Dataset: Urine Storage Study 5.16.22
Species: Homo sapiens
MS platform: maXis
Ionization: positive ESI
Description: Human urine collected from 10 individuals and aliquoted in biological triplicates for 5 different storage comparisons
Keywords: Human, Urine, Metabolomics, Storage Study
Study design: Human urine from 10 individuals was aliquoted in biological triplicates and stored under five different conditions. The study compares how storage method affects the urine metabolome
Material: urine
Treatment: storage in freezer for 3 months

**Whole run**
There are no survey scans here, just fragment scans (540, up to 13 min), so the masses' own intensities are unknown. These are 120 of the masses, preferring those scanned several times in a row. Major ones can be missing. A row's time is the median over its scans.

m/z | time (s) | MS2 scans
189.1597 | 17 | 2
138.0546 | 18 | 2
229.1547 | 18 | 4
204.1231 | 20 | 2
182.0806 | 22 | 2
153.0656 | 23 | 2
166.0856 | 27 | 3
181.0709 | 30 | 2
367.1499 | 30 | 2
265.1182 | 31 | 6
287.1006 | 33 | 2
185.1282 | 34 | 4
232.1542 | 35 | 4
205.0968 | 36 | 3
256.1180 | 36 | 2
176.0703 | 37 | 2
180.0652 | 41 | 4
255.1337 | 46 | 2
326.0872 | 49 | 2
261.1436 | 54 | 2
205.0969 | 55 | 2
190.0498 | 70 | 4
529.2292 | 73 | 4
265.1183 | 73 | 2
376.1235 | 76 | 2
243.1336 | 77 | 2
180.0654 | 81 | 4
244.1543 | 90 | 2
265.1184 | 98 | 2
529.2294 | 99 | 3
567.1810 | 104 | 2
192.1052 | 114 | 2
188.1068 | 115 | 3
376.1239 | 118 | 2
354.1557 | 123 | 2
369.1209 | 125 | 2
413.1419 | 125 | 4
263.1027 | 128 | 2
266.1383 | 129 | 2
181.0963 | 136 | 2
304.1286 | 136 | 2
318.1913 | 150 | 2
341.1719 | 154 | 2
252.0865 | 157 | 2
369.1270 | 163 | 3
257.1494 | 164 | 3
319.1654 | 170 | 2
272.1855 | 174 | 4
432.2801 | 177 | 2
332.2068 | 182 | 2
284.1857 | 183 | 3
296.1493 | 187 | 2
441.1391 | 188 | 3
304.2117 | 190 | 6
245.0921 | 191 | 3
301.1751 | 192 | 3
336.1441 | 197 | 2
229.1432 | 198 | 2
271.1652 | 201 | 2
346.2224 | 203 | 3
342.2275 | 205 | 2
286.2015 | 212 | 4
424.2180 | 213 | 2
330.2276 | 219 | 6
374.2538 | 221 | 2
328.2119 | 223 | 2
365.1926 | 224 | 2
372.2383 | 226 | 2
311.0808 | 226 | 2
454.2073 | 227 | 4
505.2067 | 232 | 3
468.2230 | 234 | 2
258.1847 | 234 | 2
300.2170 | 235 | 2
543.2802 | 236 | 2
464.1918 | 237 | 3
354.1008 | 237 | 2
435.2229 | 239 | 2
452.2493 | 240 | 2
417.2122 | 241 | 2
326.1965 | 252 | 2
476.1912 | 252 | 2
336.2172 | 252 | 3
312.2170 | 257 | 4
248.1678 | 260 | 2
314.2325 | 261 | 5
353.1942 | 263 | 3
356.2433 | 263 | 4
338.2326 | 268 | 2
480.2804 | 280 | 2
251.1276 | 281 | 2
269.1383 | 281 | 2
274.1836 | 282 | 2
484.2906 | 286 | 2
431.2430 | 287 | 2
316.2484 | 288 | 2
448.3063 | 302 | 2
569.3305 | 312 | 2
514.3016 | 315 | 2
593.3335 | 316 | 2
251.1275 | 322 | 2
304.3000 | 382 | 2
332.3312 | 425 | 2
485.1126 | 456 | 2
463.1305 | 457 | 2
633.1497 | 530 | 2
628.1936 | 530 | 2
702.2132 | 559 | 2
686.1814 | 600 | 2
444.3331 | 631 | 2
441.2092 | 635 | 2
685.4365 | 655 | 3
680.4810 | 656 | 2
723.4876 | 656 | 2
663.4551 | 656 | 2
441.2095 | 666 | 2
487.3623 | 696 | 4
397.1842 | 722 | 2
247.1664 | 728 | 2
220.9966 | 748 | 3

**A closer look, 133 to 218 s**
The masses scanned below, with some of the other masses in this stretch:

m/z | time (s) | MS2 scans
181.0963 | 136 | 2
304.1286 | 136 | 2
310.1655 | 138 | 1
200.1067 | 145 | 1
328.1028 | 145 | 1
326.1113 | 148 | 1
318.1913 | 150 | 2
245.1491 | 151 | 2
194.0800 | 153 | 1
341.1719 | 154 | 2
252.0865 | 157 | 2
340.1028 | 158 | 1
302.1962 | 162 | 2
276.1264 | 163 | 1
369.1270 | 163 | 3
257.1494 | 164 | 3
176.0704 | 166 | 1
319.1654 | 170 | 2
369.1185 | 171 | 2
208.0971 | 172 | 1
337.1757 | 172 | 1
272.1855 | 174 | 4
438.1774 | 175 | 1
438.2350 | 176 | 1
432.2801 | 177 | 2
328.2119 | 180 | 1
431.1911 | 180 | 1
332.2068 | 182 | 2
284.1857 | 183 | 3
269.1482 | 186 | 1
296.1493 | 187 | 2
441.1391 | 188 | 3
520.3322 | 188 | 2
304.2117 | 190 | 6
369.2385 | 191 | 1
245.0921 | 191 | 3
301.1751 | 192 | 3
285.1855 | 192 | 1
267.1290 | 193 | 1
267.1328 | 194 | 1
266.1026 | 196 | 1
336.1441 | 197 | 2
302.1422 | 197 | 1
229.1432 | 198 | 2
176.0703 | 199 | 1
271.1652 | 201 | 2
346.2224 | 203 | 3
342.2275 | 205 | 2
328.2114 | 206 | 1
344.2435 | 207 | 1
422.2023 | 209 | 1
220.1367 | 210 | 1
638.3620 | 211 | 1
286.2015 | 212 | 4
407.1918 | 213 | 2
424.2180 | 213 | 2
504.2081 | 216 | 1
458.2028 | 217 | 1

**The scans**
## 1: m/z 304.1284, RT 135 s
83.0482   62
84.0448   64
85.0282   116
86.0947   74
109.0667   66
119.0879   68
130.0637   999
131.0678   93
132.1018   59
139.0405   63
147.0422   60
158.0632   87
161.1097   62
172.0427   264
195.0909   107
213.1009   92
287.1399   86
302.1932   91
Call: Composition C15H18N3O4+; not identified further. This scan alone may not settle the call.

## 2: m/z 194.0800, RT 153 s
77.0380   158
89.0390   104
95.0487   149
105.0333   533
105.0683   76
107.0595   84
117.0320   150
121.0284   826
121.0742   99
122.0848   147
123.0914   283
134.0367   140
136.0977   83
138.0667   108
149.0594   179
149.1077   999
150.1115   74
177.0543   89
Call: Fragments: 149.0594 C9H9O2+, 121.0284 C7H5O2+, 105.0333 C7H5O+, 95.0487 C6H7O+, 89.0390 C7H5+, 77.0380 C6H5+. Best ion formula, uncertain: C10H12NO3+.

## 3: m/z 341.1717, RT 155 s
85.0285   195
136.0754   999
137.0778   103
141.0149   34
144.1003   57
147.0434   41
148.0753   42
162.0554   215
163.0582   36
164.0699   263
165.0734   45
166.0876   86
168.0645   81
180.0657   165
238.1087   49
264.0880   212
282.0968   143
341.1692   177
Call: Peaks explained: 164.0699 C9H10NO2+, 162.0554 C9H8NO2+, 136.0754 C8H10NO+. Best ion formula, uncertain: C16H25N2O6+.

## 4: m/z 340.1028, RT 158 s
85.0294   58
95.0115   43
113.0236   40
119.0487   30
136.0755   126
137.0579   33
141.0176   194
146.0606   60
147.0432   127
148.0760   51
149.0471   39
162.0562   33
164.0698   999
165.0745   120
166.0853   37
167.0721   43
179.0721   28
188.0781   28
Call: Assigned ions: 164.0698 C9H10NO2+, 147.0432 C9H7O2+, 141.0176 C6H5O4+, 136.0755 C8H10NO+. Ion C15H18NO8+, likely [M+H]+ of C15H17NO8; structure open. Likely class: Organooxygen compounds.
Possible structures for C15H17NO8 [M+H]+ (probability):
O=C1CCc2cc(OC3OC(C(=O)O)C(O)C(O)C3O)ccc2N1 0.28
C=CC(=O)Nc1ccc(OC2OC(C(=O)O)C(O)C(O)C2O)cc1 0.04
5-Hydroxy-6-methoxyindole glucuronide, COc1cc2[nH]ccc2cc1OC1OC(C(=O)O)C(O)C(O)C1O 0.04
none of these 0.64

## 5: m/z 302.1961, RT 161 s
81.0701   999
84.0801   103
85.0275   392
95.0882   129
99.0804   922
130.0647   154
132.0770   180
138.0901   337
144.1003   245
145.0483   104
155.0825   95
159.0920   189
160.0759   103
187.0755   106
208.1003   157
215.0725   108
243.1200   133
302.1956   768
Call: Peaks explained: 99.0804 C6H11O+, 85.0275 C4H5O2+, 81.0701 C6H9+. Best ion formula, uncertain: C15H28NO5+.

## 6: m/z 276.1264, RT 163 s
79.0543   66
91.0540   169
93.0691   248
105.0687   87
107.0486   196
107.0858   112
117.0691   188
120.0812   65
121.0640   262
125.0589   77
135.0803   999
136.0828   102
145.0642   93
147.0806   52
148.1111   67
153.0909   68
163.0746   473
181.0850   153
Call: Assigned ions: 163.0746 C10H11O2+, 135.0803 C9H11O+, 121.0640 C8H9O+. Best ion formula, uncertain: C12H22NO4S+.

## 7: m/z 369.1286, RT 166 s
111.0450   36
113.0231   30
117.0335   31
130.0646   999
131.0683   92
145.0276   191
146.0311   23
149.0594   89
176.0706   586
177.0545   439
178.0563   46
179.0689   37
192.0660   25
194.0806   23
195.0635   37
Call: Fragments: 176.0706 C10H10NO2+, 130.0646 C9H8N+. Ion C16H21N2O8+, likely [M+NH4]+ of C16H17NO8; structure open.
Possible structures for C16H17NO8 [M+NH4]+ (probability):
Indolylacetylglucuronide, O=C(Cc1c[nH]c2ccccc12)OC1OC(C(=O)O)C(O)C(O)C1O 0.13
O=C(O)Cc1cn(C2OC(C(=O)O)C(O)C(O)C2O)c2ccccc12 (in silico) 0.04
none of these 0.83

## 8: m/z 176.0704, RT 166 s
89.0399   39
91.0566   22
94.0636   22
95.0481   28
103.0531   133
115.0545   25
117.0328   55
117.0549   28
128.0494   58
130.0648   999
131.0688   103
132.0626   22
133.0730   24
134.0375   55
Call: Peaks explained: 130.0648 C9H8N+, 128.0494 C9H6N+, 117.0328 C8H5O+, 103.0531 C8H7+. [M+H]+ of C10H9NO2; best candidate, uncertain: Indole-3-acetic acid, O=C(O)Cc1c[nH]c2ccccc12. Likely class: Indoles and derivatives.
Possible structures for C10H9NO2 [M+H]+ (probability):
Indole-3-acetic acid, O=C(O)Cc1c[nH]c2ccccc12 0.70
none of these 0.30

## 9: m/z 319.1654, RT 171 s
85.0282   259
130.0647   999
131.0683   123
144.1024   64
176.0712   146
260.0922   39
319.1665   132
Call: Assigned product ions: 176.0712 C10H10NO2+, 130.0647 C9H8N+, 85.0282 C4H5O2+. [M+H]+ of C17H22N2O4; best candidate, uncertain: C[N+](C)(C)CC(CC(=O)[O-])OC(=O)Cc1c[nH]c2ccccc12. Likely class: Indoles and derivatives.
Possible structures for C17H22N2O4 [M+H]+ (probability):
C[N+](C)(C)CC(CC(=O)[O-])OC(=O)Cc1c[nH]c2ccccc12 0.63
none of these 0.37

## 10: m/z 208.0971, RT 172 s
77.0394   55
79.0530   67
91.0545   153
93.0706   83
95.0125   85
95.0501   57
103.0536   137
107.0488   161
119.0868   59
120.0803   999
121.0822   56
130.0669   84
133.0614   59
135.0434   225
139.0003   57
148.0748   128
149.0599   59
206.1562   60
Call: Assigned product ions: 135.0434 C8H7O2+, 120.0803 C8H10N+, 107.0488 C7H7O+. Ion C11H14NO3+, likely [M+H]+ of C11H13NO3; structure open.
Possible structures for C11H13NO3 [M+H]+ (probability):
N-acetylphenylalanine, CC(=O)NC(Cc1ccccc1)C(=O)O 0.28
(1-formamido-2-phenylethyl) acetate, CC(=O)OC(Cc1ccccc1)NC=O 0.04
none of these 0.68

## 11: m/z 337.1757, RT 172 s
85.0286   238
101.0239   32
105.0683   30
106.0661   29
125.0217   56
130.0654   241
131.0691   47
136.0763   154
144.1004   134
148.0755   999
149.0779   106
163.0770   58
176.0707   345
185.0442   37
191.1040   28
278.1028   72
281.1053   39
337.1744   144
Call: Fragments: 176.0707 C10H10NO2+, 148.0755 C9H10NO+, 130.0654 C9H8N+. Best ion formula, uncertain: C17H25N2O5+.
Possible structures for C17H24N2O5 [M+H]+ (probability):
C[N+](C)(C)CC(CC(=O)[O-])OC(=O)CCC(=O)Nc1ccccc1 (in silico) 0.14
none of these 0.86

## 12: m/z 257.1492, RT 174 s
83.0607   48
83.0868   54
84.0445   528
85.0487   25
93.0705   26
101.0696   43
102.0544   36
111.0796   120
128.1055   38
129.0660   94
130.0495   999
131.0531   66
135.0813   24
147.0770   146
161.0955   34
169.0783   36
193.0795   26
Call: Peaks explained: 147.0770 C5H11N2O3+, 130.0495 C5H8NO3+, 129.0660 C5H9N2O2+, 111.0796 C7H11O+, 84.0445 C4H6NO+, 83.0607 C4H7N2+. Ion C12H21N2O4+, likely [M+H]+ of C12H20N2O4; structure open. Likely class: Carboxylic acids and derivatives.
Possible structures for C12H20N2O4 [M+H]+ (probability):
N(2)-[(2E)-3-methylhex-2-enoyl]-glutamine, CCCC(C)=CC(=O)NC(CCC(N)=O)C(=O)O 0.17
5-amino-2-(hept-2-enoylamino)-5-oxopentanoic acid, CCCCC=CC(=O)NC(CCC(N)=O)C(=O)O (in silico) 0.06
none of these 0.77

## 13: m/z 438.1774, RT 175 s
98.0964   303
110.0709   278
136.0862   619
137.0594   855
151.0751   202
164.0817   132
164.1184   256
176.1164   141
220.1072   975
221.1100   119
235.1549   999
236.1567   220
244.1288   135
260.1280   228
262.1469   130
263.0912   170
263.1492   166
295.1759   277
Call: Candidate ion formulas, none certain: C22H24N5O5+, score 0.11. Neutral losses: C6H8O6 to 262.1469. Fragments with one fitting formula: 136.0862 C7H10N3+, 98.0964 C6H12N+.

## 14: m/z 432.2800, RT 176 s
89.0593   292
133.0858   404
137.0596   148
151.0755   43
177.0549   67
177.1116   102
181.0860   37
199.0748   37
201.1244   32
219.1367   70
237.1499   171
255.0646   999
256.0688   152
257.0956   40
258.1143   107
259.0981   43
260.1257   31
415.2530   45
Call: Composition C18H42NO10+; not identified further. Some main peaks are unassigned, so the spectrum may be mixed.

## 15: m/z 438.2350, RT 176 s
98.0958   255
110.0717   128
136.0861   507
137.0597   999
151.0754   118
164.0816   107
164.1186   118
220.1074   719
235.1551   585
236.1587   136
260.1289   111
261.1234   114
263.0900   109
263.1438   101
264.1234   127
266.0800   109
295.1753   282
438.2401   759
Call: Neutral losses: C8H13NO5 to 235.1551. Fragments with one fitting formula: 136.0861 C7H10N3+, 98.0958 C6H12N+.

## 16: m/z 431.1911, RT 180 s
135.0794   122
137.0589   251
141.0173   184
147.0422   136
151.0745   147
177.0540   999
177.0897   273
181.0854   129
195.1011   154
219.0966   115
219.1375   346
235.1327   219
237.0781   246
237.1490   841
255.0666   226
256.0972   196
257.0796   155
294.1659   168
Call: Assigned ions: 237.1490 C14H21O3+, 219.1375 C14H19O2+, 177.0897 C11H13O2+, 177.0540 C10H9O3+. Ion C20H31O10+, likely [M+H]+ of C20H30O10; structure open.

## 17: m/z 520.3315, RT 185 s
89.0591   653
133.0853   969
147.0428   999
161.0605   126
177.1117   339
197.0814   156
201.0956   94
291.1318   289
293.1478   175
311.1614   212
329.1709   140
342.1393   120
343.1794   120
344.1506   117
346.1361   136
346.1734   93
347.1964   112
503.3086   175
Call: Fragment formulas: 503.3086 C22H47O12+, 197.0814 C10H13O4+, 177.1117 C8H17O4+, 147.0428 C9H7O2+, 133.0853 C6H13O3+, 89.0591 C4H9O2+. Likely undecaethylene glycol, OCCOCCOCCOCCOCCOCCOCCOCCOCCOCCOCCO (C22H46O12, [M+NH4]+). Likely class: Organooxygen compounds.
Possible structures for C22H46O12 [M+NH4]+ (probability):
undecaethylene glycol, OCCOCCOCCOCCOCCOCCOCCOCCOCCOCCOCCO 0.85
none of these 0.15

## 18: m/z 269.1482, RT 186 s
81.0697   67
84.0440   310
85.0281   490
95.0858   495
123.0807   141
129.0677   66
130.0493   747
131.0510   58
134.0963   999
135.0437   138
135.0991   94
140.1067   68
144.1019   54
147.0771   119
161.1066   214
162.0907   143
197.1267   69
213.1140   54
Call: Assigned product ions: 134.0963 C9H12N+, 130.0493 C5H8NO3+. Ion C13H21N2O4+, likely [M+H]+ of C13H20N2O4; structure open.

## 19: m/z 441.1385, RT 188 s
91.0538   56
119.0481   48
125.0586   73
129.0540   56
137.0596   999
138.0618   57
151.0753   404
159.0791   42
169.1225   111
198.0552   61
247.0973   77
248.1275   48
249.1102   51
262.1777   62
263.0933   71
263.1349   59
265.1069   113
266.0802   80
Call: Neutral losses: C6H8O6 to 265.1069. Fragments with one fitting formula: 169.1225 C10H17O2+, 91.0538 C7H7+.

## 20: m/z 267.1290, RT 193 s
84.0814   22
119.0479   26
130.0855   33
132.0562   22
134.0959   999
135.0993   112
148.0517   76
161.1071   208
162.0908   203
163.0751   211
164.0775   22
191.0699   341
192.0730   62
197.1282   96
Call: Fragments with one fitting formula: 161.1071 C10H13N2+.

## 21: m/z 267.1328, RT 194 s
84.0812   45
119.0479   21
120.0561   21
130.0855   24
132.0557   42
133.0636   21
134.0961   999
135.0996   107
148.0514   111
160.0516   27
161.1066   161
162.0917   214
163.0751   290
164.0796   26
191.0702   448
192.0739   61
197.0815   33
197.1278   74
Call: Best ion formula, uncertain: C13H19N2O4+. This spectrum alone may not be enough to confirm it.
Possible structures for C13H18N2O4 [M+H]+ (probability):
COC(=O)c1cc(NC(CC(C)C)C(=O)O)ccn1 0.14
COC(=O)c1ccc(NC(CC(C)C)C(=O)O)cn1 (in silico) 0.12
none of these 0.74

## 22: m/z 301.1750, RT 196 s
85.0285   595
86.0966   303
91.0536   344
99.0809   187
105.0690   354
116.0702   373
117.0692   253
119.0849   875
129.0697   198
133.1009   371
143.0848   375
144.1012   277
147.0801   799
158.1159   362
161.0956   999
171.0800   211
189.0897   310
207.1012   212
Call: Best ion formula, uncertain: C14H25N2O5+. This scan alone may not settle the call.

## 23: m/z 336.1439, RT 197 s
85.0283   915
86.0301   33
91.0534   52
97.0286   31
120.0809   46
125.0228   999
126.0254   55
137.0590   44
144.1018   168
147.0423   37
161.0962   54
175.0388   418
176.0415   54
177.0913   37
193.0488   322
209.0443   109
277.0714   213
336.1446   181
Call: Fragments: 125.0228 C6H5O3+, 85.0283 C4H5O2+. Ion C17H22NO6+, likely [M+H]+ of C17H21NO6; structure open.
Possible structures for C17H21NO6 [M+H]+ (probability):
C[N+](C)(C)CC(CC(=O)[O-])OC(=O)c1ccc(Cc2ccco2)o1 (in silico) 0.17
C[N+](C)(C)CC(CC(=O)[O-])OC(=O)C=CC=CC(=O)c1ccco1 (in silico) 0.03
none of these 0.80

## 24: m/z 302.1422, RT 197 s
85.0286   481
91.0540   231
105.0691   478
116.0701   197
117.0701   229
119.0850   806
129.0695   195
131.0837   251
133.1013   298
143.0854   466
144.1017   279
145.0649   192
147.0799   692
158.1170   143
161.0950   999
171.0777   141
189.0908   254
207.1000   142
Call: Best ion formula, uncertain: C14H24NO4S+.

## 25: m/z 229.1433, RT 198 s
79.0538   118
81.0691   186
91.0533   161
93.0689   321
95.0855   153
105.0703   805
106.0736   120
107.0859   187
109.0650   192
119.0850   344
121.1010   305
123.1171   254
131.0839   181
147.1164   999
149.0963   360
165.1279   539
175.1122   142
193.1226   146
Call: Assigned product ions: 165.1279 C11H17O+, 149.0963 C10H13O+, 147.1164 C11H15+, 119.0850 C9H11+, 105.0703 C8H9+, 93.0689 C7H9+. Likely the lipid FA 12:2;O2 (C12H20O4, [M+H]+).

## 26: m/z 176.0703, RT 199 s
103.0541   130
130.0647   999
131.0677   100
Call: Fragments: 130.0647 C9H8N+, 103.0541 C8H7+. Likely Indole-3-acetic acid, O=C(O)Cc1c[nH]c2ccccc12 (C10H9NO2, [M+H]+).
Possible structures for C10H9NO2 [M+H]+ (probability):
Indole-3-acetic acid, O=C(O)Cc1c[nH]c2ccccc12 0.71
none of these 0.29

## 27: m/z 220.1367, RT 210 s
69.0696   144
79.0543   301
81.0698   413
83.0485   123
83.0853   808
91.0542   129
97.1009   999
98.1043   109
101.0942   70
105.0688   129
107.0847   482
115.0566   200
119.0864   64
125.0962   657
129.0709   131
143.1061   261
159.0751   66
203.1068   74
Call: Best ion formula, uncertain: C10H22NO2S+. This spectrum alone may not be enough to confirm it.

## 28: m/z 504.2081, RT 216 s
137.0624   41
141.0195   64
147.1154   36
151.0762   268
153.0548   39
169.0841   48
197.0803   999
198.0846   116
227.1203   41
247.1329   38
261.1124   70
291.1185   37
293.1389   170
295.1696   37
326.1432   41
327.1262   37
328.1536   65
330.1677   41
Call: Ion C22H34NO12+, likely [M+NH4]+ of C22H30O12; structure open. This scan alone may not settle the call.

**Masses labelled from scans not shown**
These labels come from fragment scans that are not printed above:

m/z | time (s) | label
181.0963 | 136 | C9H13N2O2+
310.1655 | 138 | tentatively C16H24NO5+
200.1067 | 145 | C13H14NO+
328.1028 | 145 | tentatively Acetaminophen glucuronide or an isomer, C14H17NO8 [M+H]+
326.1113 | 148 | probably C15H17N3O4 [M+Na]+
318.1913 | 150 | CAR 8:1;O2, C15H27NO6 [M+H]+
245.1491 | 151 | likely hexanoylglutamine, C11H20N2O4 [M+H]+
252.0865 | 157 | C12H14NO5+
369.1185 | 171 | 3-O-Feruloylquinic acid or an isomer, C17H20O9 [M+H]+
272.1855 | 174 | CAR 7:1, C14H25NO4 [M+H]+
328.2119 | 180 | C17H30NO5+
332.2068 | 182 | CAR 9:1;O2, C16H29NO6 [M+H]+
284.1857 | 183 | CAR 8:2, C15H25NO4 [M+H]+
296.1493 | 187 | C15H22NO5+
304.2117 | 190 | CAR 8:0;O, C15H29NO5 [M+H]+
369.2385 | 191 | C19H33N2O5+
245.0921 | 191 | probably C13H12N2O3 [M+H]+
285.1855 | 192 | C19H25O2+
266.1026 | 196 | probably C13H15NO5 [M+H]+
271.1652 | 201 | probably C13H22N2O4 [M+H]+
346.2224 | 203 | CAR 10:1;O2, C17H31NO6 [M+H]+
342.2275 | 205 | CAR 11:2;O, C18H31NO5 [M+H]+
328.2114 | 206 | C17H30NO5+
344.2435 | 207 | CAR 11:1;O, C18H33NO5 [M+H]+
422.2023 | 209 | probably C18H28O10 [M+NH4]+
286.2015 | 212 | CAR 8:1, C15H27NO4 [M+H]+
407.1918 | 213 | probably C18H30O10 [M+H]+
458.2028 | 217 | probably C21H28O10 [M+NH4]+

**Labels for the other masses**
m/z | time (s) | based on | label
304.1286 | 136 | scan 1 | probably C15H18N3O4+
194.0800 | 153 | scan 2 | tentatively C10H12NO3+
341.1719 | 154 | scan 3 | tentatively C16H25N2O6+
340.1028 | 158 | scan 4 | probably C15H17NO8 [M+H]+
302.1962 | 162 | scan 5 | tentatively C15H28NO5+
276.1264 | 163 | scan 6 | tentatively C12H22NO4S+
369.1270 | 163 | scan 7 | probably C16H17NO8 [M+NH4]+
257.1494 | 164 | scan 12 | probably C12H20N2O4 [M+H]+
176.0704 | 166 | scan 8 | tentatively Indole-3-acetic acid, C10H9NO2 [M+H]+
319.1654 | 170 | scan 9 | tentatively C[N+](C)(C)CC(CC(=O)[O-])OC(=O)Cc1c[nH]c2ccccc12, C17H22N2O4 [M+H]+
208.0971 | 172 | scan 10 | probably C11H13NO3 [M+H]+
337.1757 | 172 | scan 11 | tentatively C17H25N2O5+
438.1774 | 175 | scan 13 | unassigned
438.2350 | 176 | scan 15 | unassigned
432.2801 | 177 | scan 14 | probably C18H42NO10+ (the spectrum may be mixed)
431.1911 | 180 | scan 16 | probably C20H30O10 [M+H]+
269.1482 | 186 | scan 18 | probably C13H20N2O4 [M+H]+
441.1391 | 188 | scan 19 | unassigned
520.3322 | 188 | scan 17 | likely undecaethylene glycol, C22H46O12 [M+NH4]+, usually a lab contaminant
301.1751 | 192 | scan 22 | tentatively C14H25N2O5+
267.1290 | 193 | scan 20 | unassigned
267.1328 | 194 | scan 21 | tentatively C13H19N2O4+
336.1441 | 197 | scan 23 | probably C17H21NO6 [M+H]+
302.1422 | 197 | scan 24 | tentatively C14H24NO4S+
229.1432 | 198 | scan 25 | likely FA 12:2;O2, C12H20O4 [M+H]+
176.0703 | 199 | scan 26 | likely Indole-3-acetic acid, C10H9NO2 [M+H]+
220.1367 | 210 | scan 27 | tentatively C10H22NO2S+
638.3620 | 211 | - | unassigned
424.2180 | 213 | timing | probably [M+NH4]+ of the molecule that gives 407.1918 (C18H30O10)
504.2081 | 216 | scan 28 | probably C22H30O12 [M+NH4]+

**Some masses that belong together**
- At 213 s, 2 masses probably come from one molecule, C18H30O10: 407.1918 [M+H]+ and 424.2180 [M+NH4]+.